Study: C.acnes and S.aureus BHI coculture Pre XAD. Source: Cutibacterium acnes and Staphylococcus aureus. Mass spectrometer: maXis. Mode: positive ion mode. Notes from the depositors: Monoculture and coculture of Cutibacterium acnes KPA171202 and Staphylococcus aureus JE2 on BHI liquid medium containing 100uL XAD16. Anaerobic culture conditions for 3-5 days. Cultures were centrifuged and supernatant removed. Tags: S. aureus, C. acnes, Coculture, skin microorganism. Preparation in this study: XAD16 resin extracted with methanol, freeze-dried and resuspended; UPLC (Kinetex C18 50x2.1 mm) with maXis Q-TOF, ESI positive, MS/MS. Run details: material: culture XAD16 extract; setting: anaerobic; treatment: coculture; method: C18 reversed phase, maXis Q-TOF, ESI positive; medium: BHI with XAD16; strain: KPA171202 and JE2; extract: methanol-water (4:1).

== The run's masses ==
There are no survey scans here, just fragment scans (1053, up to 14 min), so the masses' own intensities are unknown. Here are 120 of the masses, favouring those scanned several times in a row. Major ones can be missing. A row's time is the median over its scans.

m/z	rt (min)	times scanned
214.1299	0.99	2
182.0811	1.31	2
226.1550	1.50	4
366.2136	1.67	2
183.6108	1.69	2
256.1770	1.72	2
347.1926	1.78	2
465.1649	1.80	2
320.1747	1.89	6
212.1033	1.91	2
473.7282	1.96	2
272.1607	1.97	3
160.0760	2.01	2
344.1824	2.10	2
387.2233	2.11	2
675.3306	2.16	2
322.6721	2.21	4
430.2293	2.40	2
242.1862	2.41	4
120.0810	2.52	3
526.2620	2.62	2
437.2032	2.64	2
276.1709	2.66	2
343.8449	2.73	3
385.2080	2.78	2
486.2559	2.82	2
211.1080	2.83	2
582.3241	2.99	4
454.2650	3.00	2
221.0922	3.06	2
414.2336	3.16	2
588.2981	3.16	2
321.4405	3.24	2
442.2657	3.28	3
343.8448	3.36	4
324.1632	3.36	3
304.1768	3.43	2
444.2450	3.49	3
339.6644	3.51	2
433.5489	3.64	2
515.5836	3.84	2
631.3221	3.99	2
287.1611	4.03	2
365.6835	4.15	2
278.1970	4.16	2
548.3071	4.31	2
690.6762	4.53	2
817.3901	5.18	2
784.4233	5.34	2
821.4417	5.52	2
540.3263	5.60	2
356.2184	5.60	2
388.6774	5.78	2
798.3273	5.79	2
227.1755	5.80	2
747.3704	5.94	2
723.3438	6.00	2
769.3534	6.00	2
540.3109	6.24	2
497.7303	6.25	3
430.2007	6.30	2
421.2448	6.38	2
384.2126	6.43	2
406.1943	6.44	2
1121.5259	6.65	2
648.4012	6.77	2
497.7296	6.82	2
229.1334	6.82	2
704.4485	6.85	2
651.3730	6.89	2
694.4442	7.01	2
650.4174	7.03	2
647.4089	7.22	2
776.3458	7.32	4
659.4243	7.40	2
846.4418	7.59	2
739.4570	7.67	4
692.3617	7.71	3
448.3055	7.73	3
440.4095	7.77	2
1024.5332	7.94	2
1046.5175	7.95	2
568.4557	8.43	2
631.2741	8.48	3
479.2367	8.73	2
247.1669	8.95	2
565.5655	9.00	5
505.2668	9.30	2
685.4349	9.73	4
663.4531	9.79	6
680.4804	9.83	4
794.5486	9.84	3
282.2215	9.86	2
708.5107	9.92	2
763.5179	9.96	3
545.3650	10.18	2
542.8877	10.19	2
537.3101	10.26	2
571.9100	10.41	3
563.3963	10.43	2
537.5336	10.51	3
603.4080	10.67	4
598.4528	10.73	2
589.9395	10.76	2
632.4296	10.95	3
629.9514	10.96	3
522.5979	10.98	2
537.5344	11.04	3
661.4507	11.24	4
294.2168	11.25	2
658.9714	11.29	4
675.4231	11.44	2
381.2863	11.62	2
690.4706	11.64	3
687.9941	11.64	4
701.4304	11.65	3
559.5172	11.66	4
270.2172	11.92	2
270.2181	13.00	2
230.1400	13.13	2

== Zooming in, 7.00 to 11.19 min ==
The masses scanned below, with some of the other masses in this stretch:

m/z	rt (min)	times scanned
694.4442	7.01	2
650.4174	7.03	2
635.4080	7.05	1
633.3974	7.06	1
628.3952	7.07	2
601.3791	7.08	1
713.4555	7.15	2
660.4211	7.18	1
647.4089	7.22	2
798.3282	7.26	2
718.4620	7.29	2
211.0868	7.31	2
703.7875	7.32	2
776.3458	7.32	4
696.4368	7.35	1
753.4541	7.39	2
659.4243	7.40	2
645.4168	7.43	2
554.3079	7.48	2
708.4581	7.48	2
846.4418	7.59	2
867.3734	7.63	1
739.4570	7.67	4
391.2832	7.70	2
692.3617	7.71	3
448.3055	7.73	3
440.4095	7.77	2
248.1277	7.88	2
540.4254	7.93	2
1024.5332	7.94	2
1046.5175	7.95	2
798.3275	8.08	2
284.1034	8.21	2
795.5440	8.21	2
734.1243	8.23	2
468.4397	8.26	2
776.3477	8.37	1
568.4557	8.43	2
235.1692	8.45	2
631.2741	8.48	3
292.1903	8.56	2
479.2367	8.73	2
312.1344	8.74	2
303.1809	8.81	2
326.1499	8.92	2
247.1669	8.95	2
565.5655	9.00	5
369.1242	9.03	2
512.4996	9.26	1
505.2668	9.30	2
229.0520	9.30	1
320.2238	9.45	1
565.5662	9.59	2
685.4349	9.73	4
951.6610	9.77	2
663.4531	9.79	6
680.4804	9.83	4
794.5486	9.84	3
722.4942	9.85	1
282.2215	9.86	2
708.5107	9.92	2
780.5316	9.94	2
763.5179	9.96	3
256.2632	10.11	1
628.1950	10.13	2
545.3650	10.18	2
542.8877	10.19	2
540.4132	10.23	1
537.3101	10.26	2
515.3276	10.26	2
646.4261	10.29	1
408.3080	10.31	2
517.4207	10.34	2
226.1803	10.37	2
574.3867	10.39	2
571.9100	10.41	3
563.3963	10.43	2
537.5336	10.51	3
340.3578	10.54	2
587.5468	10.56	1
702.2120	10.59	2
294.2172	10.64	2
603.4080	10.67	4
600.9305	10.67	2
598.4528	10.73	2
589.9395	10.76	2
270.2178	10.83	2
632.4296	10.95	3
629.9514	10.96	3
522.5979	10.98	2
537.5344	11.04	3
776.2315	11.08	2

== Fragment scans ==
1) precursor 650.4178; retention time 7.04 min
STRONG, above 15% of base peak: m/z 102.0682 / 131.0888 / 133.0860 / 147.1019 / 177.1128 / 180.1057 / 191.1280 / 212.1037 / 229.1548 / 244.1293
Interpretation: Fragments with one fitting formula: 147.1019 C7H15O3+. No formula scored well. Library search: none.

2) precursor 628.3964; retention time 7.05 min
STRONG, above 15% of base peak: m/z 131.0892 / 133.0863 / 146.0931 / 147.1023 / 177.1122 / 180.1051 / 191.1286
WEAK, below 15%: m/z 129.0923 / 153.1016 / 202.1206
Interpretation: Fragments with one fitting formula: 147.1023 C7H15O3+, 133.0863 C6H13O3+. Often a marker: 133.0863 (polyethylene glycol unit); isomers are possible. No formula scored well. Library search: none.

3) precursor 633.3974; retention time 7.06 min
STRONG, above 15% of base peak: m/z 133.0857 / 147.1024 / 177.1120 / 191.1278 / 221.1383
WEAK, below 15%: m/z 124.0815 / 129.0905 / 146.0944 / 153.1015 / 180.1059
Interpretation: Fragments with one fitting formula: 147.1024 C7H15O3+. No formula scored well. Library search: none.

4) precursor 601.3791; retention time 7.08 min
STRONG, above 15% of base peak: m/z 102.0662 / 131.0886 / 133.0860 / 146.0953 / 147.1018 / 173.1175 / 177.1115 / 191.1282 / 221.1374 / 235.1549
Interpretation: Fragments with one fitting formula: 147.1018 C7H15O3+, 102.0662 C3H8N3O+. No formula scored well. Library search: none.

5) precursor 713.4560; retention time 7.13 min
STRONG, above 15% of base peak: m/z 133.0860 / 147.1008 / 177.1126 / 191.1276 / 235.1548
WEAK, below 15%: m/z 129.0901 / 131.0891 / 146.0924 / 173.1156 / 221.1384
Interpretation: Fragments with one fitting formula: 146.0924 C5H12N3O2+. No formula scored well. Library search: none.

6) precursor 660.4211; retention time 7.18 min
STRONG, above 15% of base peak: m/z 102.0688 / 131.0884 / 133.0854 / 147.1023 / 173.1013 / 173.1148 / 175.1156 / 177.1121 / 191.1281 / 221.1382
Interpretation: Fragments with one fitting formula: 147.1023 C7H15O3+. No formula scored well. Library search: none.

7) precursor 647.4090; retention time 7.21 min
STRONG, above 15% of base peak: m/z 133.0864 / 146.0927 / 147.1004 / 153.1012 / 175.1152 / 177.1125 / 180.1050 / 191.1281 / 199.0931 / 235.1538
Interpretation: Fragments with one fitting formula: 133.0864 C6H13O3+. Often a marker: 133.0864 (polyethylene glycol unit); isomers are possible. No formula scored well. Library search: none.

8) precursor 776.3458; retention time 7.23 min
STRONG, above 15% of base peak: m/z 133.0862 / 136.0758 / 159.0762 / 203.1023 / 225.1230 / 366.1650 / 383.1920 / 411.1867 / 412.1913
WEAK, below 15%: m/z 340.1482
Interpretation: C35H50N7O13+; most likely C35H49N7O13 as [M+H]+. No structure assigned. (p = 0.87).
Peak formulas, by exact mass:
- 133.0862 C6H13O3+
- 136.0758 C8H10NO+
- 159.0762 C6H11N2O3+
- 203.1023 C8H15N2O4+
- 225.1230 C11H17N2O3+

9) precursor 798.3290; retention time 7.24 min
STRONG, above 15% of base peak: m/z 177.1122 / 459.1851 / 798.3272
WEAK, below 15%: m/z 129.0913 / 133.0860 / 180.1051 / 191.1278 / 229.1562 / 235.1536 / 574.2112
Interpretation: Appears at about the same time as scan 8, and the two masses fit one molecule, C35H49N7O13, as [M+H]+ there and [M+Na]+ here. The ion is then C35H49N7NaO13+.
Peak formulas, by exact mass:
- 129.0913 C7H13O2+
- 133.0860 C6H13O3+
- 229.1562 C14H22NaO+
- 798.3272 C35H49N7NaO13+ precursor

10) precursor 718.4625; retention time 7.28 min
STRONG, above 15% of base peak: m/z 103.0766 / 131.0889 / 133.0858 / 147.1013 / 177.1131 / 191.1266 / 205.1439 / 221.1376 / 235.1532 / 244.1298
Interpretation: Candidate ion formulas, none certain: C39H64N3O9+ 0.08. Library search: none.

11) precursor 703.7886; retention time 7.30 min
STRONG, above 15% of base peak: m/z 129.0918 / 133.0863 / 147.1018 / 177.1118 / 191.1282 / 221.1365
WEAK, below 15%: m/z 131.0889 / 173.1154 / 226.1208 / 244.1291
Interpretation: Fragments with one fitting formula: 147.1018 C7H15O3+, 133.0863 C6H13O3+, 129.0918 C7H13O2+. Often a marker: 133.0863 (polyethylene glycol unit); isomers are possible. No formula scored well. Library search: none.

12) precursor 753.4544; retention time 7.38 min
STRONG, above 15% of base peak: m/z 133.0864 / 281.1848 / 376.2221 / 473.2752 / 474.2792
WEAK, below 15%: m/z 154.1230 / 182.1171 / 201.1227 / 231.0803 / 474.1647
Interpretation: Fragments with one fitting formula: 154.1230 C9H16NO+, 133.0864 C6H13O3+. Often a marker: 133.0864 (polyethylene glycol unit); isomers are possible. No formula scored well. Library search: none.

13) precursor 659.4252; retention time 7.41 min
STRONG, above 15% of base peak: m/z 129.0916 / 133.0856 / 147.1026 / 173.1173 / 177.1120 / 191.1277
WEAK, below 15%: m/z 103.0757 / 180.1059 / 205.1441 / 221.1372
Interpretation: Fragments with one fitting formula: 147.1026 C7H15O3+, 129.0916 C7H13O2+, 103.0757 C5H11O2+. No formula scored well. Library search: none.

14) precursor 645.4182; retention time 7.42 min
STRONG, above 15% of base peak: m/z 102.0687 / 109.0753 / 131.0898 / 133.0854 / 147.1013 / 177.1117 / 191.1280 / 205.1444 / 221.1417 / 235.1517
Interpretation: Fragments with one fitting formula: 109.0753 C6H9N2+. Candidate ion formulas, none certain: C30H57N6O9+ 0.11. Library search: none.

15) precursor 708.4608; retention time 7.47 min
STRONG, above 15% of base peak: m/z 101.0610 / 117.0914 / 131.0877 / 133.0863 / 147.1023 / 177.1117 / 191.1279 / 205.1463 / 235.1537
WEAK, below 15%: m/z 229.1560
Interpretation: Fragments with one fitting formula: 147.1023 C7H15O3+, 133.0863 C6H13O3+, 117.0914 C6H13O2+. Often a marker: 133.0863 (polyethylene glycol unit); isomers are possible. No formula scored well. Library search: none.

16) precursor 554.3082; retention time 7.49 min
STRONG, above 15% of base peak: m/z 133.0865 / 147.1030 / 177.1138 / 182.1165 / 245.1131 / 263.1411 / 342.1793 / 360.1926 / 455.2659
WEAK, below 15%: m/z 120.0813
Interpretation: Fragments with one fitting formula: 133.0865 C6H13O3+, 120.0813 C8H10N+. Often a marker: 133.0865 (polyethylene glycol unit); isomers are possible. No formula scored well. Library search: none.

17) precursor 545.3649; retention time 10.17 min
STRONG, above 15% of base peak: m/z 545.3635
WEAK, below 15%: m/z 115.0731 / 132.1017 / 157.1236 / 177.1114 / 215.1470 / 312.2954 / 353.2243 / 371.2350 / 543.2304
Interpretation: Tentative composition C27H54NaO9+. Another ion of the same compound would help confirm this.

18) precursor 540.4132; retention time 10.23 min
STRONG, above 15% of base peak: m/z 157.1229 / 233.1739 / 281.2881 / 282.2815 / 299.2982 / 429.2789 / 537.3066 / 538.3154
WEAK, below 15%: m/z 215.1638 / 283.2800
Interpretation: Tentative composition C27H58NO9+. Some main peaks are unassigned, so the spectrum may be mixed.

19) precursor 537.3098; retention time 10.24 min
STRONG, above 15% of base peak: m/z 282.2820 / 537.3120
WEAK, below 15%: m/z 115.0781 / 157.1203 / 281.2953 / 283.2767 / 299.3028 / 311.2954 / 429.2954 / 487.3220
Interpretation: Tentative composition C31H47NaO4P+. Another ion of the same compound would help confirm this.

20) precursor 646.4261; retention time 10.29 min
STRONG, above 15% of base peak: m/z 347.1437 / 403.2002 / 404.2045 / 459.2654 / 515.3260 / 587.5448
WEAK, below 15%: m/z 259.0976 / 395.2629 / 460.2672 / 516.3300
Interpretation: Tentative composition C35H61NNaO8+. This scan alone may not settle the call.

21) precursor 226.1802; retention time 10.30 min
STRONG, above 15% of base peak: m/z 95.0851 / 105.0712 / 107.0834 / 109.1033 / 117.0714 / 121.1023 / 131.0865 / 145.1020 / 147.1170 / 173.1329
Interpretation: Composition C13H24NO2+; not identified further. This scan alone may not settle the call. (p = 0.96).
Peak formulas, by exact mass:
- 95.0851 C7H11+
- 121.1023 C9H13+
- 131.0865 C10H11+
- 145.1020 C11H13+
- 147.1170 C11H15+
- 173.1329 C13H17+

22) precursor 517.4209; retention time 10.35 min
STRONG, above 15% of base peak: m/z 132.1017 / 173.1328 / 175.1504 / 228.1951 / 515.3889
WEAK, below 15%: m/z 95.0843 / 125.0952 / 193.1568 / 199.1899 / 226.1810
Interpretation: Fragments with one fitting formula: 173.1328 C13H17+. No formula scored well. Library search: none.

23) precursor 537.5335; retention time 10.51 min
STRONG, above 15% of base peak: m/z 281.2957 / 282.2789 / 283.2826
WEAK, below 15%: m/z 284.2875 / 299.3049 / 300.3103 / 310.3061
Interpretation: [M+H]+ of C34H68N2O2; a weak lead is N-[2-(hexadecanoylamino)ethyl]hexadecanamide, CCCCCCCCCCCCCCCC(=O)NCCNC(=O)CCCCCCCCCCCCCCC or something close to it. (p = 0.68). Likely class: Fatty Acyls.
Peak formulas, by exact mass:
- 281.2957 C18H37N2+
- 282.2789 C18H36NO+
- 299.3049 C18H39N2O+

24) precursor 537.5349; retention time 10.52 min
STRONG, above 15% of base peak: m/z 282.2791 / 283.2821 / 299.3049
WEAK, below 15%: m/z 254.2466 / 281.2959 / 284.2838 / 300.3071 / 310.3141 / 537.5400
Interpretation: [M+H]+ of C34H68N2O2; a weak lead is N-[2-(hexadecanoylamino)ethyl]hexadecanamide, CCCCCCCCCCCCCCCC(=O)NCCNC(=O)CCCCCCCCCCCCCCC or something close to it. (p = 0.68). Likely class: Fatty Acyls.
Peak formulas, by exact mass:
- 281.2959 C18H37N2+
- 282.2791 C18H36NO+
- 299.3049 C18H39N2O+
- 537.5400 C34H69N2O2+ precursor

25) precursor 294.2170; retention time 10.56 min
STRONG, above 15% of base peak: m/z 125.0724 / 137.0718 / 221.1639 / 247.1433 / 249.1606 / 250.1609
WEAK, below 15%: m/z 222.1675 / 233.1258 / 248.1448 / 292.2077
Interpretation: Tentative composition C16H28N3O2+. This scan alone may not settle the call. (p = 0.70).
Peak formulas, by exact mass:
- 137.0718 C7H9N2O+
- 221.1639 C13H21N2O+
- 249.1606 C14H21N2O2+

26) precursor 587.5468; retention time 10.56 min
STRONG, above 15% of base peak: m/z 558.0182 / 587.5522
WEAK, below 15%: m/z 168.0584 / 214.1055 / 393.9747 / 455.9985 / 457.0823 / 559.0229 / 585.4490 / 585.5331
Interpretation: Composition C36H72N2NaO2+; not identified further. Another ion of the same compound would help confirm this.

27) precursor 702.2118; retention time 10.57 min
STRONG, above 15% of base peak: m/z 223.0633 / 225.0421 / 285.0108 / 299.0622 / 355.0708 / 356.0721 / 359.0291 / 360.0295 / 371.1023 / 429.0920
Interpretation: Reads as siloxane background ion. (p = 0.95)

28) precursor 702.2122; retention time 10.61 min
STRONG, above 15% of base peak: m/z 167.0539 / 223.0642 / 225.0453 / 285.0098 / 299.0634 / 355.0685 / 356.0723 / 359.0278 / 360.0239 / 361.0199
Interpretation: Reads as siloxane background ion. (p = 0.95)

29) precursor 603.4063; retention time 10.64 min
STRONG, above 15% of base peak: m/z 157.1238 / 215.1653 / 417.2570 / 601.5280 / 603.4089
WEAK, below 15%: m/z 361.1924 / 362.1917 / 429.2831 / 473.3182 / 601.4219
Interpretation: Tentative composition C30H60NaO10+. This scan alone may not settle the call.

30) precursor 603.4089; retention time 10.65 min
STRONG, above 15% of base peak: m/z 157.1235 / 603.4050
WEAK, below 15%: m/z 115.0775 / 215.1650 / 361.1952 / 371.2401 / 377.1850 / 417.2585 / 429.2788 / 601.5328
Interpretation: Tentative composition C30H60NaO10+. This scan alone may not settle the call.

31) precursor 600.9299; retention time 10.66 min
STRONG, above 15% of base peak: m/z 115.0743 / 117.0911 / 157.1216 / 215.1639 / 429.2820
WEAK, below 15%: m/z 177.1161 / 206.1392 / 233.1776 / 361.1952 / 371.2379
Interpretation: Fragments with one fitting formula: 117.0911 C6H13O2+. No formula scored well. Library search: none.

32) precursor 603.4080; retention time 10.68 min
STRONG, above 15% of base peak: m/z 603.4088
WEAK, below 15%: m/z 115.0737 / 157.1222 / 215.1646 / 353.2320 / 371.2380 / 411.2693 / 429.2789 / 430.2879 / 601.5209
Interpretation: C30H60NaO10+; most likely C30H60O10 as [M+Na]+. No structure assigned. This scan alone may not settle the call. (p = 0.81).
Peak formulas, by exact mass:
- 157.1222 C9H17O2+
- 215.1646 C12H23O3+
- 353.2320 C18H34NaO5+
- 603.4088 C30H60NaO10+ precursor
Structure candidates for C30H60O10 [M+Na]+, most likely first:
- CCC(C)(C)C(=O)OCC(C)OCC(C)OCC(C)OCC(C)OCC(C)OCC(C)OCC(C)OCC(C)O: 0.04
- CCC(C)(C)C(=O)OC(C)COC(C)COC(C)COC(C)COC(C)COC(C)COC(C)COC(C)CO: 0.03
- CCCCCC(=O)OCC(C)OCC(C)OCC(C)OCC(C)OCC(C)OCC(C)OCC(C)OCC(C)O (in silico): 0.03
- other: 0.90

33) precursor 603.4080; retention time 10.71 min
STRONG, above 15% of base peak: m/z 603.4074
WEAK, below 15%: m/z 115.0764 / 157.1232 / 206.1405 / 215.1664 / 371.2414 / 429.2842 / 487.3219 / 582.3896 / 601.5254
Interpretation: C30H60NaO10+; most likely C30H60O10 as [M+Na]+. No structure assigned. This scan alone may not settle the call. (p = 0.79).
Peak formulas, by exact mass:
- 115.0764 C6H11O2+
- 157.1232 C9H17O2+
- 371.2414 C18H36NaO6+
- 429.2842 C21H42NaO7+
- 603.4074 C30H60NaO10+ precursor

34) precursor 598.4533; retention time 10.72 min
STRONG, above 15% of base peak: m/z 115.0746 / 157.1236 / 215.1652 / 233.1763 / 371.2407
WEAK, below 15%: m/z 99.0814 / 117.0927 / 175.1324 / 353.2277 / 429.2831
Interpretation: Comes out with scan 32, and together they fit one molecule, C30H60O10, as [M+Na]+ there and [M+NH4]+ here. That would make the ion C30H64NO10+.

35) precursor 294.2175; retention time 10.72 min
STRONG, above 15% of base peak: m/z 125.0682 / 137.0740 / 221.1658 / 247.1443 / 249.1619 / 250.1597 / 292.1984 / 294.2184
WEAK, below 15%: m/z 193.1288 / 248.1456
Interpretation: Tentative composition C16H28N3O2+. This scan alone may not settle the call.

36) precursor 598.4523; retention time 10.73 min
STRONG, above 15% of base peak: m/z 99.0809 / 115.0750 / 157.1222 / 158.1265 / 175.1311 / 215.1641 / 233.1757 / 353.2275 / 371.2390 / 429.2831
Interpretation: Elutes with scan 32, and together they fit one molecule, C30H60O10, as [M+Na]+ there and [M+NH4]+ here. So this ion is probably C30H64NO10+.
Peak formulas, by exact mass:
- 99.0809 C6H11O+
- 115.0750 C6H11O2+
- 157.1222 C9H17O2+
- 215.1641 C12H23O3+
- 233.1757 C12H25O4+

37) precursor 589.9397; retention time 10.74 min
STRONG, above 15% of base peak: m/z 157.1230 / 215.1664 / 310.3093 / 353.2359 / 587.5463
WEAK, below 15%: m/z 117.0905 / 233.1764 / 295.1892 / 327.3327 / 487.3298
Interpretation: Fragments with one fitting formula: 157.1230 C9H17O2+. No formula scored well. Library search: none.

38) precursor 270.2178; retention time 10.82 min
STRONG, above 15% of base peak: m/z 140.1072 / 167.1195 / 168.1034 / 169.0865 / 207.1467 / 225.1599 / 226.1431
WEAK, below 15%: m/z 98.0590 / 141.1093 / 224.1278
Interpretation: Composition C14H28N3O2+; not identified further. This scan alone may not settle the call.

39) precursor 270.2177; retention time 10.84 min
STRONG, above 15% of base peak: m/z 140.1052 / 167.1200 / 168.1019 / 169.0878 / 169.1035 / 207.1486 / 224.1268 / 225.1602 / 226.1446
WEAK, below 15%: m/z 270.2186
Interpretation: Composition C14H28N3O2+; not identified further. This scan alone may not settle the call. Some main peaks are unassigned, so the spectrum may be mixed.

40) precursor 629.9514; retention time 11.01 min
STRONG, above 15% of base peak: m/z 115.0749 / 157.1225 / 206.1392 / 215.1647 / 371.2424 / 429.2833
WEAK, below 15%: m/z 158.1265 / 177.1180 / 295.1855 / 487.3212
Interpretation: Fragments with one fitting formula: 157.1225 C9H17O2+. No formula scored well. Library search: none.

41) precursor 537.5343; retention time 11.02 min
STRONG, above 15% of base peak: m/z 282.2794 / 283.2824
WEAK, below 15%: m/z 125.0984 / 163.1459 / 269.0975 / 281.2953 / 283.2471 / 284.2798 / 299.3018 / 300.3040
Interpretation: [M+H]+ of C34H68N2O2; a weak lead is N-[2-(hexadecanoylamino)ethyl]hexadecanamide, CCCCCCCCCCCCCCCC(=O)NCCNC(=O)CCCCCCCCCCCCCCC or something close to it. (p = 0.66). Likely class: Fatty Acyls. This scan alone may not settle the call.
Peak formulas, by exact mass:
- 281.2953 C18H37N2+
- 282.2794 C18H36NO+

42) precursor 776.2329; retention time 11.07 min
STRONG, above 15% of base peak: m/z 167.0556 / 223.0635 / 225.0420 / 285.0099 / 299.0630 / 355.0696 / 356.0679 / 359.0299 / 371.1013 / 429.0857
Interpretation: Reads as siloxane background ion. (p = 0.95)

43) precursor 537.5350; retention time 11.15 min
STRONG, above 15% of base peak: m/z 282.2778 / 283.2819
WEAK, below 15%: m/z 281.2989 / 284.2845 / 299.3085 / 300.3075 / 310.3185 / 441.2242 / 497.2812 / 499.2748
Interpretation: Tentative composition C34H69N2O2+. This scan alone may not settle the call.

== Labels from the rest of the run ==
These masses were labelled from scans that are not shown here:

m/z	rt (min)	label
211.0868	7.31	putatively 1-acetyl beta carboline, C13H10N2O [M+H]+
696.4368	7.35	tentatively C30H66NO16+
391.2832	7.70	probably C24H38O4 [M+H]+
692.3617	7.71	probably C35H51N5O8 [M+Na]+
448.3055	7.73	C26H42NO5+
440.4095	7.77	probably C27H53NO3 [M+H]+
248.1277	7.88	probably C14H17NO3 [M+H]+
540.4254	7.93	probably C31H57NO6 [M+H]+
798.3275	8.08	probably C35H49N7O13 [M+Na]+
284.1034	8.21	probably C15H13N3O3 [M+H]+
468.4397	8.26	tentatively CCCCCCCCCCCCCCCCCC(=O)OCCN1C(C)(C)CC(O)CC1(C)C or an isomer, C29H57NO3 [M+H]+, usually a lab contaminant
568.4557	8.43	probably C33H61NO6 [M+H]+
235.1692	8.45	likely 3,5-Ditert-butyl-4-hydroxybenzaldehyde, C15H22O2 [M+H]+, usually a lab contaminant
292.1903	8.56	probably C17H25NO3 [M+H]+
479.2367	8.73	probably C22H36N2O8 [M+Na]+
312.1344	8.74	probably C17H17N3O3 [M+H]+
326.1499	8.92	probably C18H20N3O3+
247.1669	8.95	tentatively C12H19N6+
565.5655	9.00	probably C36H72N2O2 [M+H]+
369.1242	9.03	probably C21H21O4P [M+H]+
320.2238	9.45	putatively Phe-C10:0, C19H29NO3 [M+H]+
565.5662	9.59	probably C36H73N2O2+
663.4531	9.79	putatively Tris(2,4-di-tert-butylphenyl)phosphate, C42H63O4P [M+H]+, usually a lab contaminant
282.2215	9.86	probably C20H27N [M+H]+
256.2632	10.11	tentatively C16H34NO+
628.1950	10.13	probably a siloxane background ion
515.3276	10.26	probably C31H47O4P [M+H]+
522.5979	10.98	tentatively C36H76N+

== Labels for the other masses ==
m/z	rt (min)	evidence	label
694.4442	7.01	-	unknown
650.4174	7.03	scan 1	unknown
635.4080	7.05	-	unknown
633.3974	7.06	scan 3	unknown
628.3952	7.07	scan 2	unknown
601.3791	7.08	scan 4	unknown
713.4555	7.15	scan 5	unknown
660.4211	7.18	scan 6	unknown
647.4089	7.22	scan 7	unknown
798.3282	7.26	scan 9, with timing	probably [M+Na]+ of the molecule that gives 776.3458 (C35H49N7O13)
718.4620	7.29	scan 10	unknown
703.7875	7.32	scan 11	unknown
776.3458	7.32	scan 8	probably C35H49N7O13 [M+H]+
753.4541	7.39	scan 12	unknown
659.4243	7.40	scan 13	unknown
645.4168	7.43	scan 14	unknown
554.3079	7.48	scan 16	unknown
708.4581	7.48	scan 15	unknown
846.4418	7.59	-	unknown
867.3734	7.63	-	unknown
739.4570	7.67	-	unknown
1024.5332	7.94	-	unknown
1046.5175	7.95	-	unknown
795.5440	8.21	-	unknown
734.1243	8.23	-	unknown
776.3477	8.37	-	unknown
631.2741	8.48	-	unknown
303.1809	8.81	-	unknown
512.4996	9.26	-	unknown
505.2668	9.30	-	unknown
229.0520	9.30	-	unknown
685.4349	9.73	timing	probably [M+Na]+ of the molecule that gives 663.4531 (putatively Tris(2,4-di-tert-butylphenyl)phosphate), usually a lab contaminant
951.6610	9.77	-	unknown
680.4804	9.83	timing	probably [M+NH4]+ of the molecule that gives 663.4531 (putatively Tris(2,4-di-tert-butylphenyl)phosphate), usually a lab contaminant
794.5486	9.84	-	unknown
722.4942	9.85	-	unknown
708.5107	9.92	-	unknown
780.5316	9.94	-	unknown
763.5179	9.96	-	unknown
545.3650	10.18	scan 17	tentatively C27H54NaO9+
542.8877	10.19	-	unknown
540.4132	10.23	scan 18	tentatively C27H58NO9+ (the spectrum may be mixed)
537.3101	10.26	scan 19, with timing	probably [M+Na]+ of the molecule that gives 515.3276 (C31H47O4P)
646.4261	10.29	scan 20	tentatively C35H61NNaO8+
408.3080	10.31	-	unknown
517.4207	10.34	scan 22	unknown
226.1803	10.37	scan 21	probably C13H24NO2+
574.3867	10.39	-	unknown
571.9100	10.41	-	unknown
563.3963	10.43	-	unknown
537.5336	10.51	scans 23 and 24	tentatively N-[2-(hexadecanoylamino)ethyl]hexadecanamide or an isomer, C34H68N2O2 [M+H]+, usually a lab contaminant
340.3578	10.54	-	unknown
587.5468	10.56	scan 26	probably C36H72N2NaO2+
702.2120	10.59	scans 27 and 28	probably a siloxane background ion
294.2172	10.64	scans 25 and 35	tentatively C16H28N3O2+
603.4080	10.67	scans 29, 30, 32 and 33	probably C30H60O10 [M+Na]+
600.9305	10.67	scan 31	unknown
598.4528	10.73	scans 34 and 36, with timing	probably [M+NH4]+ of the molecule that gives 603.4080 (C30H60O10)
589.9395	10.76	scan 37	unknown
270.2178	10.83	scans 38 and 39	probably C14H28N3O2+
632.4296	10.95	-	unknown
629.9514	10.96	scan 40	unknown
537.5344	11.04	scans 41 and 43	tentatively N-[2-(hexadecanoylamino)ethyl]hexadecanamide or an isomer, C34H68N2O2 [M+H]+, usually a lab contaminant
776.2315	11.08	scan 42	probably a siloxane background ion

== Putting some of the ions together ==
- At 7.32 min, 2 masses probably come from one molecule, C35H49N7O13: 776.3458 [M+H]+ and 798.3282 [M+Na]+.
- At 9.79 min, 3 masses probably come from one molecule, putatively Tris(2,4-di-tert-butylphenyl)phosphate (C42H63O4P), usually a lab contaminant: 663.4531 [M+H]+, 685.4349 [M+Na]+ and 680.4804 [M+NH4]+.
- At 10.26 min, 2 masses probably come from one molecule, C31H47O4P: 515.3276 [M+H]+ and 537.3101 [M+Na]+.
- At 10.67 min, 2 masses probably come from one molecule, C30H60O10: 603.4080 [M+Na]+ and 598.4528 [M+NH4]+.